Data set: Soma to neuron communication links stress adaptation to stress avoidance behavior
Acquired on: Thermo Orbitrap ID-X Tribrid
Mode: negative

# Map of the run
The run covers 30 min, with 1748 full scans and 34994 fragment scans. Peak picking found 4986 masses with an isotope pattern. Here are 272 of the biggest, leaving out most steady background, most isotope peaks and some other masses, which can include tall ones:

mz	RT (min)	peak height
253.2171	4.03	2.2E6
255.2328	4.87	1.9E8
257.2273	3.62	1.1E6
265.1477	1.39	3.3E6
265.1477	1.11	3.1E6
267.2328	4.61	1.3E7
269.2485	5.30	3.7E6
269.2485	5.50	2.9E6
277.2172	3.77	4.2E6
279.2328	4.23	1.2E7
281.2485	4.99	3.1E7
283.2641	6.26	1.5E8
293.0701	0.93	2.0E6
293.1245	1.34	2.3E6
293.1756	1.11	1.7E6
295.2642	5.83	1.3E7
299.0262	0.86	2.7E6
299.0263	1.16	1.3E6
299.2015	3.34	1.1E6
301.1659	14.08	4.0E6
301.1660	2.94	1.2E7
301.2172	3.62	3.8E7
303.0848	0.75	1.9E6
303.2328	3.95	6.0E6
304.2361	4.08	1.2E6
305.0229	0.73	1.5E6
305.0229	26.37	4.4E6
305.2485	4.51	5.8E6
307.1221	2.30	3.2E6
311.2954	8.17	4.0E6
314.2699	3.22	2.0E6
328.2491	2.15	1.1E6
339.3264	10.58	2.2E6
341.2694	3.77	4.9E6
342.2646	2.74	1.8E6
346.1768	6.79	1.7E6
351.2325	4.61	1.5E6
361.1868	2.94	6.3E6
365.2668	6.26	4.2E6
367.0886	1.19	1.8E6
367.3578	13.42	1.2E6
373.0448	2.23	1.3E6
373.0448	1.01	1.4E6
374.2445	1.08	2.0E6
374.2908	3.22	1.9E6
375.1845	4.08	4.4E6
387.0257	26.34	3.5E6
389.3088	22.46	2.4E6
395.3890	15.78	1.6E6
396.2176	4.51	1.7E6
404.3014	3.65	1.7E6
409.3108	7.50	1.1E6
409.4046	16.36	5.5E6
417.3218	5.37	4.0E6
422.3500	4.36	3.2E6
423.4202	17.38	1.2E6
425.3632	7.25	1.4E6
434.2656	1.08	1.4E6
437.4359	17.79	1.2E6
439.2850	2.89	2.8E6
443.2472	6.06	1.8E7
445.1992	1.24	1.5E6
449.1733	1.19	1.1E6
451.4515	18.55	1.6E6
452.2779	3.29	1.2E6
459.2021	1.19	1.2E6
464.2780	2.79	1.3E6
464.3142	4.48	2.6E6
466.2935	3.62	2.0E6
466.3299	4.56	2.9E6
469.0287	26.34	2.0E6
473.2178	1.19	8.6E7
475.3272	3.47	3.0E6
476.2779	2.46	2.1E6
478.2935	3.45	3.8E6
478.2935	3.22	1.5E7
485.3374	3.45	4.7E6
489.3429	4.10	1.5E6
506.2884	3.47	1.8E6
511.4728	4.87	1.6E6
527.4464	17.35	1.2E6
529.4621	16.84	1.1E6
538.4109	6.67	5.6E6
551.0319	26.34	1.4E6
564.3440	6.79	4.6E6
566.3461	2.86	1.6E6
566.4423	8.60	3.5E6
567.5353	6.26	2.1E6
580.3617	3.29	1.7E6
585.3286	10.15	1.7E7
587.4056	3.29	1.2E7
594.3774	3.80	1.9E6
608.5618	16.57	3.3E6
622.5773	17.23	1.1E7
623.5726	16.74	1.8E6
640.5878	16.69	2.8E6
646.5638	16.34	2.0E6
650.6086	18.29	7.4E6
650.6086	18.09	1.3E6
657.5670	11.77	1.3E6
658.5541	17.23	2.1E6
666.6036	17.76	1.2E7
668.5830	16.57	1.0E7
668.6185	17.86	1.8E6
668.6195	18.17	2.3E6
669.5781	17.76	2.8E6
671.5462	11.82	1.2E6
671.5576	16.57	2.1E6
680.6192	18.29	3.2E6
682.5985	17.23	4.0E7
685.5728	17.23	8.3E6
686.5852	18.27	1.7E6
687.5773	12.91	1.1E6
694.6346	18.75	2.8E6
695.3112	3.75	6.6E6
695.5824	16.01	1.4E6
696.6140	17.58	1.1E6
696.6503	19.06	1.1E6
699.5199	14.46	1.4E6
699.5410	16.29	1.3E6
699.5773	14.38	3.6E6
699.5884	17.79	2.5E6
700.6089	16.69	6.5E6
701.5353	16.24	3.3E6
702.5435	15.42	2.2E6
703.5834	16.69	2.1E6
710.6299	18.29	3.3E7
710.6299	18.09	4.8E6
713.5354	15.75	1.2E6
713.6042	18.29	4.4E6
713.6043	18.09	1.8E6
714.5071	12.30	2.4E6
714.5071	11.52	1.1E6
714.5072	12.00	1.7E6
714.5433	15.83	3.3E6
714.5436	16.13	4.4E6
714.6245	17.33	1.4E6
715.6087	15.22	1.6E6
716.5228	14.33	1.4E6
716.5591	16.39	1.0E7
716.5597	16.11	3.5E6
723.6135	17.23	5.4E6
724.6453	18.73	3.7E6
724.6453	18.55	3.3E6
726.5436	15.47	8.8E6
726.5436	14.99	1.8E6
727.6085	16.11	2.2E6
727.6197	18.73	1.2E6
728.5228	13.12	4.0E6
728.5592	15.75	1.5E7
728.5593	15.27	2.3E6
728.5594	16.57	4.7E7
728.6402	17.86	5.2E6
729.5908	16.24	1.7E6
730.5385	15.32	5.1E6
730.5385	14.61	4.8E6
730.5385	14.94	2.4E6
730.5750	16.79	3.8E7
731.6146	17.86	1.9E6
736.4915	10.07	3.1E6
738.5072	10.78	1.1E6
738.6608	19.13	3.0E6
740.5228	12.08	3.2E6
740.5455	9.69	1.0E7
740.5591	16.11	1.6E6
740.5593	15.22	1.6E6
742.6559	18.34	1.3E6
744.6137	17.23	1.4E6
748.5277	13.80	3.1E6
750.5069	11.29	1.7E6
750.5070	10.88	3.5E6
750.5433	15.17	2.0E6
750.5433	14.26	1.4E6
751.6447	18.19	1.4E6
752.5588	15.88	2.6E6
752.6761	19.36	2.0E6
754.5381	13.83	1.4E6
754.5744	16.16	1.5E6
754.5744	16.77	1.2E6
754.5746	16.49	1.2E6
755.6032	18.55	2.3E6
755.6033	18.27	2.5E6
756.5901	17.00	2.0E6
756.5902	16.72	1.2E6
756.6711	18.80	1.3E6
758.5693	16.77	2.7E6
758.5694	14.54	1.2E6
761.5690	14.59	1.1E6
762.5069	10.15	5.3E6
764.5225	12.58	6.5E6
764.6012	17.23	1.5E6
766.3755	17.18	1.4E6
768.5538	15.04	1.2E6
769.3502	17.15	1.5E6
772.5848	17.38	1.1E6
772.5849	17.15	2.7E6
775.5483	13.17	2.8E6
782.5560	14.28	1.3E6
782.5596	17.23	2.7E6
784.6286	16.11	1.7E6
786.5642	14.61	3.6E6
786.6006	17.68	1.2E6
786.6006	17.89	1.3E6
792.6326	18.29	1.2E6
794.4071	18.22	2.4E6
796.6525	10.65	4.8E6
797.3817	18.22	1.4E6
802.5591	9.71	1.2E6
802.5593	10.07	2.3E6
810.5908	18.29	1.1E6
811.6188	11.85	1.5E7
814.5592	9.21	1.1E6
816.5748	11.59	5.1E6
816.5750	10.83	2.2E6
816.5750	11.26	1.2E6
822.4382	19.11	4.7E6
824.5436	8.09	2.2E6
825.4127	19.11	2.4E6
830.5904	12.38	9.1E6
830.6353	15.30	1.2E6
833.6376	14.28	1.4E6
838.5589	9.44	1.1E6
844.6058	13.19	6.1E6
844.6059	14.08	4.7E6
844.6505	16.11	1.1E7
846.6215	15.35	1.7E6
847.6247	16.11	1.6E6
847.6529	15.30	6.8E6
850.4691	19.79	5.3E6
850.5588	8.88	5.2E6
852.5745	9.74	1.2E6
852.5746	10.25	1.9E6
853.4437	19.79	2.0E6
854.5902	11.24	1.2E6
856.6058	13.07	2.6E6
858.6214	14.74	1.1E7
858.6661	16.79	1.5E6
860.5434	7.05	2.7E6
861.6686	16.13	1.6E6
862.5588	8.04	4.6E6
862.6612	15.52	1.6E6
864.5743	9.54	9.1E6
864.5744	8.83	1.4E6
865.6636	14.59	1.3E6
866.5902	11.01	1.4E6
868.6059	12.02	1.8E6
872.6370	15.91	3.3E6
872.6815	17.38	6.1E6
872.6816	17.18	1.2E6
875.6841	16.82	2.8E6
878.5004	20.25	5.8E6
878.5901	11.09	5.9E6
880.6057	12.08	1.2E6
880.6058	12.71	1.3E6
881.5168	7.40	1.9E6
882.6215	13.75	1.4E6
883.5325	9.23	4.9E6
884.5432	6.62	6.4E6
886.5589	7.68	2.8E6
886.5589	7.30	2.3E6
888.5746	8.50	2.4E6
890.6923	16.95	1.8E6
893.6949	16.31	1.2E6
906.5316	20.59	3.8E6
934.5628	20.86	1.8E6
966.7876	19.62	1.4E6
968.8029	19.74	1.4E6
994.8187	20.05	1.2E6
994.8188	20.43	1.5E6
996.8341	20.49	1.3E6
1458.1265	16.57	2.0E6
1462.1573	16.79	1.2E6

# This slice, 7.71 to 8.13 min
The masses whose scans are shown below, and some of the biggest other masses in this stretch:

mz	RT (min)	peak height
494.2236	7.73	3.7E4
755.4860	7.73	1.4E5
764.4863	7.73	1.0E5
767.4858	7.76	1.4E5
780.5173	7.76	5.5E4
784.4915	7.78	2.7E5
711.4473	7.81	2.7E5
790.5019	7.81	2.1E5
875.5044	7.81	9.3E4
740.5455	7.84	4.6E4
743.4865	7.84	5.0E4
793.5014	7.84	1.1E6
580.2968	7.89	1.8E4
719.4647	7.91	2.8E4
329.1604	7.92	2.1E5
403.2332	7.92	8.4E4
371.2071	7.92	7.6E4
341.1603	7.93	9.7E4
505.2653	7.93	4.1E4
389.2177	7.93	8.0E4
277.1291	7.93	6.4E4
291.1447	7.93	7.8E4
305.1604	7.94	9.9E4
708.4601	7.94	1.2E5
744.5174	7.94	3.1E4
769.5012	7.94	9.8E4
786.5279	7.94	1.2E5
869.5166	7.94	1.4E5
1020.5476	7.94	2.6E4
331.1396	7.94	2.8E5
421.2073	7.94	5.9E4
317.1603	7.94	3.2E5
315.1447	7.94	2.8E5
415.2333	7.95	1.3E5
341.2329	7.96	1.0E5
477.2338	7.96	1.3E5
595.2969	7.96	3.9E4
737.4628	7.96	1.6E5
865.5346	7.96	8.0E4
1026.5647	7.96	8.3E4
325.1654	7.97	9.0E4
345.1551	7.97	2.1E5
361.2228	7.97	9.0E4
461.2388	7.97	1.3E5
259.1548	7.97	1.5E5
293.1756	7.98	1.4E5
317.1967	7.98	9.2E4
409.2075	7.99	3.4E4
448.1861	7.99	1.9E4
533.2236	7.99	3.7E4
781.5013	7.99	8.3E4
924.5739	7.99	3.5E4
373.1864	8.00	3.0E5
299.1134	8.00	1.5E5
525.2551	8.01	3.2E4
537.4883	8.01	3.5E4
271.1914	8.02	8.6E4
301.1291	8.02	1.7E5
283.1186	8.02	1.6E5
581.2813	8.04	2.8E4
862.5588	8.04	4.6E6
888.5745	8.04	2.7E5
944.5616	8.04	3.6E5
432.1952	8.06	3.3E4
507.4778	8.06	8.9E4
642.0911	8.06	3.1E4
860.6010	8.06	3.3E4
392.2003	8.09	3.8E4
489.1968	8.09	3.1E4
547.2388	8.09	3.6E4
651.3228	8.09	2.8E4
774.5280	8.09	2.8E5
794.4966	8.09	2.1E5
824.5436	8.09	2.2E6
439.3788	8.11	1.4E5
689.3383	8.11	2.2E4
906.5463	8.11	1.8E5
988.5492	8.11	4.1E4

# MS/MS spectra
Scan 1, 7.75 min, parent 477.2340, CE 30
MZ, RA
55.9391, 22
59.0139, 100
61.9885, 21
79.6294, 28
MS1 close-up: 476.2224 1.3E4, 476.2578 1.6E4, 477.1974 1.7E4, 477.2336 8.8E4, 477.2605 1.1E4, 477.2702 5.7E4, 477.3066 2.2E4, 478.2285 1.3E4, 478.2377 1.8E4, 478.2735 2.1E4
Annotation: Best ion formula, uncertain: C22H37O11-. This scan alone may not settle the call. The spectrum may be mixed.
Annotated peaks:
59.0139 C2H3O2-

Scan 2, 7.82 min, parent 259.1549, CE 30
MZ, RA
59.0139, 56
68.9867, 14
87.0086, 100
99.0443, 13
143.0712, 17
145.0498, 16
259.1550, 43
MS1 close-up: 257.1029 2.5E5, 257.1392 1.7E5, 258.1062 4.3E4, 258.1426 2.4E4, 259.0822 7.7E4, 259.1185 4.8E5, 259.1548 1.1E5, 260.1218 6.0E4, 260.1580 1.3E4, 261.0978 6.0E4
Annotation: Composition C13H23O5-; not identified further.
Annotated peaks:
59.0139 C2H3O2-
87.0086 C3H3O3-
99.0443 C5H7O2-
143.0712 C7H11O3-
145.0498 C6H9O4-
259.1550 precursor

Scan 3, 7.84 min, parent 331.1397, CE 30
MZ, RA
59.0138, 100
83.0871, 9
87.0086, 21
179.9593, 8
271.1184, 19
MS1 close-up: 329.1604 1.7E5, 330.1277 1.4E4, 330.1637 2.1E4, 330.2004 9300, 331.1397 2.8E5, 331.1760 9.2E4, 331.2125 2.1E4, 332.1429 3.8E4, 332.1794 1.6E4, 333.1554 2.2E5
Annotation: Composition C15H23O8-; not identified further.
Annotated peaks:
59.0138 C2H3O2-
83.0871 C6H11-
87.0086 C3H3O3-
271.1184 C13H19O6- loss of C2H4O2

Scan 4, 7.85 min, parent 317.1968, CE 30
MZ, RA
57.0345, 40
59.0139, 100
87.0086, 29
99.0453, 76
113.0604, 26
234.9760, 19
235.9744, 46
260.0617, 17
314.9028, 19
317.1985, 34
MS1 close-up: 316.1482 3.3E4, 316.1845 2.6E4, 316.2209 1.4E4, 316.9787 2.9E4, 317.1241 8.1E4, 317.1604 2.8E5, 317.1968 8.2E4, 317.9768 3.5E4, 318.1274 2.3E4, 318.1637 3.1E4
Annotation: Composition C16H29O6-; not identified further.
Annotated peaks:
57.0345 C3H5O-
59.0139 C2H3O2-
87.0086 C3H3O3-
99.0453 C5H7O2-
113.0604 C6H9O2-
317.1985 precursor

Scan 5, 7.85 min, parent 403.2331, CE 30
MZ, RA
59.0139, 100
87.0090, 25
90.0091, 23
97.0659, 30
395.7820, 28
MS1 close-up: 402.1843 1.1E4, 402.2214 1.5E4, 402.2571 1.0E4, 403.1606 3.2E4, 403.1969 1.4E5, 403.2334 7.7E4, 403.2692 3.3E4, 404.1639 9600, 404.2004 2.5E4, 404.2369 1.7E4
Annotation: Composition C20H35O8-; not identified further.
Annotated peaks:
59.0139 C2H3O2-
87.0090 C3H3O3-
97.0659 C6H9O-

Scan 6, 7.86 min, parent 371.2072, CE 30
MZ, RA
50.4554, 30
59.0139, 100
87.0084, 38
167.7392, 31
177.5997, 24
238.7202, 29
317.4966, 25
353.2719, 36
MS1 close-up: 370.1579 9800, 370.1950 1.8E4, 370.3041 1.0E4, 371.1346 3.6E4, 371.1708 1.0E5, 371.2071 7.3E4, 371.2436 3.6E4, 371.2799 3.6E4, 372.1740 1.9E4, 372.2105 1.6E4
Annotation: Best ion formula, uncertain: C19H31O7-. Some main peaks are unassigned, so the spectrum may be mixed. The spectrum may be mixed.

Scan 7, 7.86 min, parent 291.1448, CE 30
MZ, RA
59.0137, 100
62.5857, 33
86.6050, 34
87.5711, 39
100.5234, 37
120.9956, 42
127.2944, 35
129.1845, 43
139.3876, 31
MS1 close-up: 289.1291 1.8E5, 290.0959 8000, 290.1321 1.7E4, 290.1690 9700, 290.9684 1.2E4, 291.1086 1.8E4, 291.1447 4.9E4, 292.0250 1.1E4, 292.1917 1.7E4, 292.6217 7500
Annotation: Composition C13H23O7-; not identified further. This scan alone may not settle the call. Some main peaks are unassigned, so the spectrum may be mixed.

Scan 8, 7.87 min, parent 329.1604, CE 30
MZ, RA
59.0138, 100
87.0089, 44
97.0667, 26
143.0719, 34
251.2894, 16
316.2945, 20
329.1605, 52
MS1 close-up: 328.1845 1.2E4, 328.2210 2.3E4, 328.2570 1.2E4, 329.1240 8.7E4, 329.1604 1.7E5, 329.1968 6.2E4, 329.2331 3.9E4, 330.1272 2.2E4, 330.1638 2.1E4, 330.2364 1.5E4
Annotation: Composition C16H25O7-; not identified further. This scan alone may not settle the call. The spectrum may be mixed.
Annotated peaks:
59.0138 C2H3O2-
87.0089 C3H3O3-
97.0667 C6H9O-
143.0719 C7H11O3-
329.1605 precursor

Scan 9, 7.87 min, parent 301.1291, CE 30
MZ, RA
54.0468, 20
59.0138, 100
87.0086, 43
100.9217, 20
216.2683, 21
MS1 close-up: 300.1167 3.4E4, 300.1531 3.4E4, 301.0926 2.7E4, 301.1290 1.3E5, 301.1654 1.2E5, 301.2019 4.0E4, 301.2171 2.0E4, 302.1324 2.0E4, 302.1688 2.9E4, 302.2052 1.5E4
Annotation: Best ion formula, uncertain: C14H21O7-. The spectrum may be mixed.
Annotated peaks:
59.0138 C2H3O2-
87.0086 C3H3O3-

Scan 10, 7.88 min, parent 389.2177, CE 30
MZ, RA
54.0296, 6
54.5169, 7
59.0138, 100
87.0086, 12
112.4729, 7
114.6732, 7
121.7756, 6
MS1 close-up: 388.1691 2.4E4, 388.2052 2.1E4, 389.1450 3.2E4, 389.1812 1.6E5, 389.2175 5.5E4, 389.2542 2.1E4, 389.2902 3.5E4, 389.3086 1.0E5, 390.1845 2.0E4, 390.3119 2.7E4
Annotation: Best ion formula, uncertain: C19H33O8-. The spectrum may be mixed.
Annotated peaks:
59.0138 C2H3O2-
87.0086 C3H3O3-

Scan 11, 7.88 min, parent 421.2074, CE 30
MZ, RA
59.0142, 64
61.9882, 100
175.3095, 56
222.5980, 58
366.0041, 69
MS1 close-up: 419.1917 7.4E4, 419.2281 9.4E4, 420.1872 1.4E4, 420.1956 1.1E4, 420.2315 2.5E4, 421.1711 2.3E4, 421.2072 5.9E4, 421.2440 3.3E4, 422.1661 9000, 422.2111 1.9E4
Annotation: Best ion formula, uncertain: C19H33O10-. This scan alone may not settle the call. Some main peaks are unassigned, so the spectrum may be mixed.

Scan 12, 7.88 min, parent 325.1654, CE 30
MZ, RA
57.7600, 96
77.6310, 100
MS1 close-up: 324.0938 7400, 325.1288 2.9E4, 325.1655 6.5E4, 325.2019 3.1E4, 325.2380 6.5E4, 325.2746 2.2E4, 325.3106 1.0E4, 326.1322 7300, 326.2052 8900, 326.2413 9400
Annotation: Best ion formula, uncertain: C17H25O6-. This ion alone may not settle the call. The spectrum may be mixed.

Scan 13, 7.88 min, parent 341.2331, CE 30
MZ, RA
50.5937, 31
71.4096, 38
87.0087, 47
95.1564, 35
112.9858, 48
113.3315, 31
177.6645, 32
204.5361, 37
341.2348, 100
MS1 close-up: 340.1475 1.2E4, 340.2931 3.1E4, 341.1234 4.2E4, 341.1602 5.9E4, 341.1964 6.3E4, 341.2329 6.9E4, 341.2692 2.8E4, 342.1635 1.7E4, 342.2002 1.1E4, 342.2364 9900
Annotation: Composition C19H33O5-; not identified further. This scan alone may not settle the call. Some main peaks are unassigned, so the spectrum may be mixed. The spectrum may be mixed.

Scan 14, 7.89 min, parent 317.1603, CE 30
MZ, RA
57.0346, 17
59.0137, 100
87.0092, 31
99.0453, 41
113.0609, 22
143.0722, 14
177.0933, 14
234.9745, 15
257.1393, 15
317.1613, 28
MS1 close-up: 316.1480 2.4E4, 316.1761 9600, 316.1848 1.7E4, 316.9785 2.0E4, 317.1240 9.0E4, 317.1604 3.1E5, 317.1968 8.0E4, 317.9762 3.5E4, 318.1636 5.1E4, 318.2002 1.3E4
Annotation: Composition C15H25O7-; not identified further.
Annotated peaks:
57.0346 C3H5O-
59.0137 C2H3O2-
87.0092 C3H3O3-
99.0453 C5H7O2-
113.0609 C6H9O2-
143.0722 C7H11O3-
257.1393 C13H21O5- loss of C2H4O2
317.1613 precursor

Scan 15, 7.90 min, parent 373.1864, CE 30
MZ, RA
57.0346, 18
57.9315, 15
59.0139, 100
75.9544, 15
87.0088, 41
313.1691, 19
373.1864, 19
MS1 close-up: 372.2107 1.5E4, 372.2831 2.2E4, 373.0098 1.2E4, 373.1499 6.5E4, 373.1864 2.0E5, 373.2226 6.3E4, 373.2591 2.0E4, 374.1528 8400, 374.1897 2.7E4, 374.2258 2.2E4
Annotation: Composition C18H29O8-; not identified further.
Annotated peaks:
57.0346 C3H5O-
59.0139 C2H3O2-
87.0088 C3H3O3-
373.1864 precursor

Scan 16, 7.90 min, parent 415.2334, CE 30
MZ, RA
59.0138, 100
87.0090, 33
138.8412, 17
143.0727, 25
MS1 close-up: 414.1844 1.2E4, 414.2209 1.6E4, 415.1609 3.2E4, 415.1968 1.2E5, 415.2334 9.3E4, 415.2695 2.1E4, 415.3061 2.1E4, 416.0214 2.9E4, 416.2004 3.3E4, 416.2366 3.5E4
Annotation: Composition C21H35O8-; not identified further.
Annotated peaks:
59.0138 C2H3O2-
87.0090 C3H3O3-

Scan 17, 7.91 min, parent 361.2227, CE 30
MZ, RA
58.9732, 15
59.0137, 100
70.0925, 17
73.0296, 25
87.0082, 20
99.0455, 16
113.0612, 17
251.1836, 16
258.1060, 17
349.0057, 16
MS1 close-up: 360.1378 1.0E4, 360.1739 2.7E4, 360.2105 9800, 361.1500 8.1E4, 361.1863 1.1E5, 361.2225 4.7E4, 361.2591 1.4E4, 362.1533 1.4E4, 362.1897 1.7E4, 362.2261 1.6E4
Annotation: Composition C18H33O7-; not identified further.
Annotated peaks:
59.0137 C2H3O2-
73.0296 C3H5O2-
87.0082 C3H3O3-
99.0455 C5H7O2-
113.0612 C6H9O2-

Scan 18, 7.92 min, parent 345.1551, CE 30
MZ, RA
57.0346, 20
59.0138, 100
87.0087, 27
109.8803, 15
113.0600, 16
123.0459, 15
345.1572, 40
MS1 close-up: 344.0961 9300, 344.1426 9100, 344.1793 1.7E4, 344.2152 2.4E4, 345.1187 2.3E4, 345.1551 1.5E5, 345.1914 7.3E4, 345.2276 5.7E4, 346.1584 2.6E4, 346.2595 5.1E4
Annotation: Composition C16H25O8-; not identified further.
Annotated peaks:
57.0346 C3H5O-
59.0138 C2H3O2-
87.0087 C3H3O3-
113.0600 C6H9O2-
123.0459 C7H7O2-
345.1572 precursor

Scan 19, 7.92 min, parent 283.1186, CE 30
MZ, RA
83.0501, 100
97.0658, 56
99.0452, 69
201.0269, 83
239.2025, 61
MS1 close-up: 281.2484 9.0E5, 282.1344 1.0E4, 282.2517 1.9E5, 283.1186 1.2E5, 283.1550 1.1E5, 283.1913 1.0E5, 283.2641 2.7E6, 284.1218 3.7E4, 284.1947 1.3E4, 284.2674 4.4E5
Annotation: Best ion formula, uncertain: C14H19O6-. The spectrum may be mixed.
Annotated peaks:
83.0501 C5H7O-
97.0658 C6H9O-
99.0452 C5H7O2-

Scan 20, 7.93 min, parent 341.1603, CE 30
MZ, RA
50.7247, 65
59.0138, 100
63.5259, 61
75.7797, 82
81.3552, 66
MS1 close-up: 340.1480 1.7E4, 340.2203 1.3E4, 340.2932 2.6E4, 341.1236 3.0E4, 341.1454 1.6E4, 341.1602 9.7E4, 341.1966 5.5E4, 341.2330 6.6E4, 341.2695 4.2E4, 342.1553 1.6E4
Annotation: Composition C17H25O7-; not identified further. This scan alone may not settle the call. The spectrum may be mixed.

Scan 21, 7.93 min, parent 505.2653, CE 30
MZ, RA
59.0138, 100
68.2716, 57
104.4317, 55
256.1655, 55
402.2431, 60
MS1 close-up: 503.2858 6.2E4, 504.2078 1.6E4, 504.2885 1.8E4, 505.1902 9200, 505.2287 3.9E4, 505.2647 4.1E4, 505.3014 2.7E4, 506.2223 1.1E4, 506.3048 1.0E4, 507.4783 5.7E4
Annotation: Best ion formula, uncertain: C24H41O11-. This ion alone may not settle the call. The spectrum may be mixed.

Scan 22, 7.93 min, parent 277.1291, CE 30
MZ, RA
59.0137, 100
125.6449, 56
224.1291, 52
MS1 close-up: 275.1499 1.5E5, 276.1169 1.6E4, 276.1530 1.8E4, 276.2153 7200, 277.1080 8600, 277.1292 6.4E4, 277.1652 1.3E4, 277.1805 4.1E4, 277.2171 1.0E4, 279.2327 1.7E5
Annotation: Composition C12H21O7-; not identified further. This scan alone may not settle the call. The spectrum may be mixed.

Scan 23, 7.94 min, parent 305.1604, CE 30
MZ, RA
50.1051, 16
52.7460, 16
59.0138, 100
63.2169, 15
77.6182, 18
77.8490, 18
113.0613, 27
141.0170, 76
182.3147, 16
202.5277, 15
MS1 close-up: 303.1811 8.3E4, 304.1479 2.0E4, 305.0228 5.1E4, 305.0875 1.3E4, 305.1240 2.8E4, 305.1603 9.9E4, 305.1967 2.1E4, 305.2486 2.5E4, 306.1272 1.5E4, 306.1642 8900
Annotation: Best ion formula, uncertain: C14H25O7-. This scan alone may not settle the call. Some main peaks are unassigned, so the spectrum may be mixed. The spectrum may be mixed.

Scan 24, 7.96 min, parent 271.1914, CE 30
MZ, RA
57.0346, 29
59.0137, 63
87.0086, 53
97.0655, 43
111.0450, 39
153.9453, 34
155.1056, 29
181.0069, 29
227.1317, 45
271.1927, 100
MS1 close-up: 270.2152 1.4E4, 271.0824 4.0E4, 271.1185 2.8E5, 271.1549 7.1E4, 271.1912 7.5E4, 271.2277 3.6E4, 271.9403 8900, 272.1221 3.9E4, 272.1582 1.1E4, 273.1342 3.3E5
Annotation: Best ion formula, uncertain: C15H27O4-. The spectrum may be mixed.
Annotated peaks:
57.0346 C3H5O-
59.0137 C2H3O2-
87.0086 C3H3O3-
97.0655 C6H9O-
111.0450 C6H7O2-
271.1927 precursor

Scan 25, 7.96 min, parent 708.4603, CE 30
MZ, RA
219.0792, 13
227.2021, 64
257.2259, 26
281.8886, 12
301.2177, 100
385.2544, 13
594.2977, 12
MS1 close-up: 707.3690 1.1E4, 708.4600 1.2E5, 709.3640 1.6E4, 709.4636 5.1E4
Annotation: Likely formula C39H68NO8P ([M-H]-, ion C39H67NO8P-). Class: Glycerophospholipids.
Annotated peaks:
219.0792 C9H16O4P-
227.2021 C14H27O2-
301.2177 C20H29O2-
385.2544 C28H33O-

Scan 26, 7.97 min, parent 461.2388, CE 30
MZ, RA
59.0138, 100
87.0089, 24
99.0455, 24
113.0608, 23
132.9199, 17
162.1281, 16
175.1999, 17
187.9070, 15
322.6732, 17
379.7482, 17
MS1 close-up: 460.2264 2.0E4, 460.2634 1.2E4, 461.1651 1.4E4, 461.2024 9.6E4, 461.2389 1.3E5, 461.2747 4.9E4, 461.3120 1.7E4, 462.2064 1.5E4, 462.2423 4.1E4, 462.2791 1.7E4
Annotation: Best ion formula, uncertain: C22H37O10-. The spectrum may be mixed.
Annotated peaks:
59.0138 C2H3O2-
87.0089 C3H3O3-
99.0455 C5H7O2-
113.0608 C6H9O2-

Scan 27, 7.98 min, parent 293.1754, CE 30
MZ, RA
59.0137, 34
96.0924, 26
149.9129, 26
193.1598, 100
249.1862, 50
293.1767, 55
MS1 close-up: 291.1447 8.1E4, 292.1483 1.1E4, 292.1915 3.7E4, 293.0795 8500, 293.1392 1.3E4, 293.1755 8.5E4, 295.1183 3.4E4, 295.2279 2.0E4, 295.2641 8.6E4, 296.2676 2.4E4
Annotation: Likely formula C17H26O4 ([M-H]-, ion C17H25O4-).
Annotated peaks:
59.0137 C2H3O2-
193.1598 C13H21O-
249.1862 C16H25O2- loss of CO2
293.1767 precursor

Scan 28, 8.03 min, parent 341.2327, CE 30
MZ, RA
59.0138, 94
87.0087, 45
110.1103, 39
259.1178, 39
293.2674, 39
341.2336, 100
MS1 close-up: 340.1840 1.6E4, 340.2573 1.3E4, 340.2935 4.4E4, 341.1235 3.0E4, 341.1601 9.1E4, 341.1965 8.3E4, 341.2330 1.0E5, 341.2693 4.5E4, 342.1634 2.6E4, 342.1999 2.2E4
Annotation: Composition C19H33O5-; not identified further. This scan alone may not settle the call. The spectrum may be mixed.
Annotated peaks:
59.0138 C2H3O2-
87.0087 C3H3O3-
341.2336 precursor

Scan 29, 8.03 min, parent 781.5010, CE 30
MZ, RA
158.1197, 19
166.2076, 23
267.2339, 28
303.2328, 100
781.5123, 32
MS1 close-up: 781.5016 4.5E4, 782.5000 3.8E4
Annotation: Best ion formula, uncertain: C43H74O10P-.
Annotated peaks:
267.2339 C17H31O2-
303.2328 C20H31O2-

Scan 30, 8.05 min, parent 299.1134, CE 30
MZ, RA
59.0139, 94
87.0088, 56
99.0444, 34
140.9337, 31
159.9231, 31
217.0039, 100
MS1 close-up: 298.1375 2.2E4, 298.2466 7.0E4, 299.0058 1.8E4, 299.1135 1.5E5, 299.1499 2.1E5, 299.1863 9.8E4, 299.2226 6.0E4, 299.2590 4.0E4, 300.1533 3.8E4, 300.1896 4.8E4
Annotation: Best ion formula, uncertain: C14H19O7-. This scan alone may not settle the call. The spectrum may be mixed.
Annotated peaks:
59.0139 C2H3O2-
87.0088 C3H3O3-
99.0444 C5H7O2-

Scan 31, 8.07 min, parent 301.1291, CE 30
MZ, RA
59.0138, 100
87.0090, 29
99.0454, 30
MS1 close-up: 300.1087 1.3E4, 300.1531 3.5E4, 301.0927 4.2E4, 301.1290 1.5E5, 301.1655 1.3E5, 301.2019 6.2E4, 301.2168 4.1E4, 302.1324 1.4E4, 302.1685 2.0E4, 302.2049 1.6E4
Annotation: Best ion formula, uncertain: C14H21O7-. The spectrum may be mixed.
Annotated peaks:
59.0138 C2H3O2-
87.0090 C3H3O3-
99.0454 C5H7O2-

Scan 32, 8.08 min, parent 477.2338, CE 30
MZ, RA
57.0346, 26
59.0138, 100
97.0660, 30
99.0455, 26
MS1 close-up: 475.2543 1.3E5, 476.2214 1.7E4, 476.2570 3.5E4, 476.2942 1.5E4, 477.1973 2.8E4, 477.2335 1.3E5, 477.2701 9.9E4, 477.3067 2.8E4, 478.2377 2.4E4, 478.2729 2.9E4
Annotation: Best ion formula, uncertain: C22H37O11-. The spectrum may be mixed.
Annotated peaks:
57.0346 C3H5O-
59.0138 C2H3O2-
97.0660 C6H9O-
99.0455 C5H7O2-

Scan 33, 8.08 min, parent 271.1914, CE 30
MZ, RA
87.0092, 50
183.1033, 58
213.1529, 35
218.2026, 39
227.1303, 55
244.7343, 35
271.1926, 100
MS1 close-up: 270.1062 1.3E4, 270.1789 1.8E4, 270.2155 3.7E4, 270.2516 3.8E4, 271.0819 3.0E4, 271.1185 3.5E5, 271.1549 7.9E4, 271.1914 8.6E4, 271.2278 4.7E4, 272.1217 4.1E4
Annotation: Best ion formula, uncertain: C15H27O4-. This scan alone may not settle the call. The spectrum may be mixed.

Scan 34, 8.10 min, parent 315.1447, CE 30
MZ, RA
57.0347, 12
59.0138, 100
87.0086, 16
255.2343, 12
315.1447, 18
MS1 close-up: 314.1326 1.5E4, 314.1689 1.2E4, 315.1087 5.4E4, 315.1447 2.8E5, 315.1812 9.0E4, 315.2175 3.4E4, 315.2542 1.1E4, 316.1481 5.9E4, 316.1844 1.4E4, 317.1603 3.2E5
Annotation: Composition C15H23O7-; not identified further. This scan alone may not settle the call.
Annotated peaks:
57.0347 C3H5O-
59.0138 C2H3O2-
87.0086 C3H3O3-
315.1447 precursor

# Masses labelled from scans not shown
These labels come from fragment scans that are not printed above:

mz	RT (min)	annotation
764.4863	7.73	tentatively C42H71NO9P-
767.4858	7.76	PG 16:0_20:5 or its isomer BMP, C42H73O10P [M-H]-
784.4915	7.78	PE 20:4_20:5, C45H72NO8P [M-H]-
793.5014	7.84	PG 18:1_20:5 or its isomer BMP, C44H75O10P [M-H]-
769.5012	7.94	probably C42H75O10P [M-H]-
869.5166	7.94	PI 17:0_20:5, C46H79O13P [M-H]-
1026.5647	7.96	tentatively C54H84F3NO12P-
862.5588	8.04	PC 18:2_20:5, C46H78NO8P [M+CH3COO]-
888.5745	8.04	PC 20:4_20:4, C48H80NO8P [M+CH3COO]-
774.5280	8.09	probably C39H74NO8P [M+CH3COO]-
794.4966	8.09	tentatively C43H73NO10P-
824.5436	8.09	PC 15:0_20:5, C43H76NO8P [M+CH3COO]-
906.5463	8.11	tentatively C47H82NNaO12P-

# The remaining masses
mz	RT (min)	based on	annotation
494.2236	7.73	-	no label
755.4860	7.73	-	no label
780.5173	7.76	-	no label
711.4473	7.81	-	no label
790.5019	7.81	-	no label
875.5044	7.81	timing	probably [M-H+CH3COONa]- of the molecule that gives 793.5014 (PG 18:1_20:5 or its isomer BMP)
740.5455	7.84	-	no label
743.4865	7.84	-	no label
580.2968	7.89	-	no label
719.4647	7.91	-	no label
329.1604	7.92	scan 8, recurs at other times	probably C16H25O7- (the spectrum may be mixed) (perhaps background, or a peak's tail)
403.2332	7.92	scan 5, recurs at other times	C20H35O8- (perhaps background, or a peak's tail)
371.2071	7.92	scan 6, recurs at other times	tentatively C19H31O7- (the spectrum may be mixed) (perhaps background, or a peak's tail)
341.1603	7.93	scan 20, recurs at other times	probably C17H25O7- (the spectrum may be mixed) (perhaps background, or a peak's tail)
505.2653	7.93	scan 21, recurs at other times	tentatively C24H41O11- (the spectrum may be mixed) (perhaps background, or a peak's tail)
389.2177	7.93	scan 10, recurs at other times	tentatively C19H33O8- (the spectrum may be mixed) (perhaps background, or a peak's tail)
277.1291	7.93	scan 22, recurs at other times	probably C12H21O7- (the spectrum may be mixed) (perhaps background, or a peak's tail)
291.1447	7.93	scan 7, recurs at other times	probably C13H23O7- (the spectrum may be mixed) (perhaps background, or a peak's tail)
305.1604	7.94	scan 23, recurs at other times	tentatively C14H25O7- (the spectrum may be mixed) (perhaps background, or a peak's tail)
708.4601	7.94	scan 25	probably C39H68NO8P [M-H]-
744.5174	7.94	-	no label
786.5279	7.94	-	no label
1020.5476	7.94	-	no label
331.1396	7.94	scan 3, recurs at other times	C15H23O8- (perhaps background, or a peak's tail)
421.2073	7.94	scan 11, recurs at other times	tentatively C19H33O10- (the spectrum may be mixed) (perhaps background, or a peak's tail)
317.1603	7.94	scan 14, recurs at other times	C15H25O7- (perhaps background, or a peak's tail)
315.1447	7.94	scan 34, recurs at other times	probably C15H23O7- (perhaps background, or a peak's tail)
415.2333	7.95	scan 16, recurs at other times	C21H35O8- (perhaps background, or a peak's tail)
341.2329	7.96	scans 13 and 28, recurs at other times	probably C19H33O5- (the spectrum may be mixed) (perhaps background, or a peak's tail)
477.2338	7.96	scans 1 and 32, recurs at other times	tentatively C22H37O11- (the spectrum may be mixed) (perhaps background, or a peak's tail)
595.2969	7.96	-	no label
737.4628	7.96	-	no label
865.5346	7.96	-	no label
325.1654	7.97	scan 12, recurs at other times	tentatively C17H25O6- (the spectrum may be mixed) (perhaps background, or a peak's tail)
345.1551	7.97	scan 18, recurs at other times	C16H25O8- (perhaps background, or a peak's tail)
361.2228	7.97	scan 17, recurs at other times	C18H33O7- (perhaps background, or a peak's tail)
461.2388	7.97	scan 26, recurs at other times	tentatively C22H37O10- (the spectrum may be mixed) (perhaps background, or a peak's tail)
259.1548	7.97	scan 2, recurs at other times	C13H23O5- (perhaps background, or a peak's tail)
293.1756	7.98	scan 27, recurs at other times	probably C17H26O4 [M-H]- (perhaps background, or a peak's tail)
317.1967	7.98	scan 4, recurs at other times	C16H29O6- (perhaps background, or a peak's tail)
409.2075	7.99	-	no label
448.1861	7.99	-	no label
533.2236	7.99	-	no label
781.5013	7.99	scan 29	tentatively C43H74O10P-
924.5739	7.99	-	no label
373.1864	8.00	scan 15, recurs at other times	C18H29O8- (perhaps background, or a peak's tail)
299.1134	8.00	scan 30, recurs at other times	tentatively C14H19O7- (the spectrum may be mixed) (perhaps background, or a peak's tail)
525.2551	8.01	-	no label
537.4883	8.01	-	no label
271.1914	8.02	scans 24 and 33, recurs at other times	tentatively C15H27O4- (the spectrum may be mixed) (perhaps background, or a peak's tail)
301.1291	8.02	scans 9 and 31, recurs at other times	tentatively C14H21O7- (the spectrum may be mixed) (perhaps background, or a peak's tail)
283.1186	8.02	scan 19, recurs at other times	tentatively C14H19O6- (the spectrum may be mixed) (perhaps background, or a peak's tail)
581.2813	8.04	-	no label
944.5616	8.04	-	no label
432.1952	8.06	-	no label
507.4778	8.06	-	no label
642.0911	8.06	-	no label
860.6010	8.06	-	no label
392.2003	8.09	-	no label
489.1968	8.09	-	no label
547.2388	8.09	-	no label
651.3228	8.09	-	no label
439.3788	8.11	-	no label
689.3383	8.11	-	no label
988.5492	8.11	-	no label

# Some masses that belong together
- At 7.84 min, 2 masses probably come from one molecule, PG 18:1_20:5 or its isomer BMP (C44H75O10P): 793.5014 [M-H]- and 875.5044 [M-H+CH3COONa]-.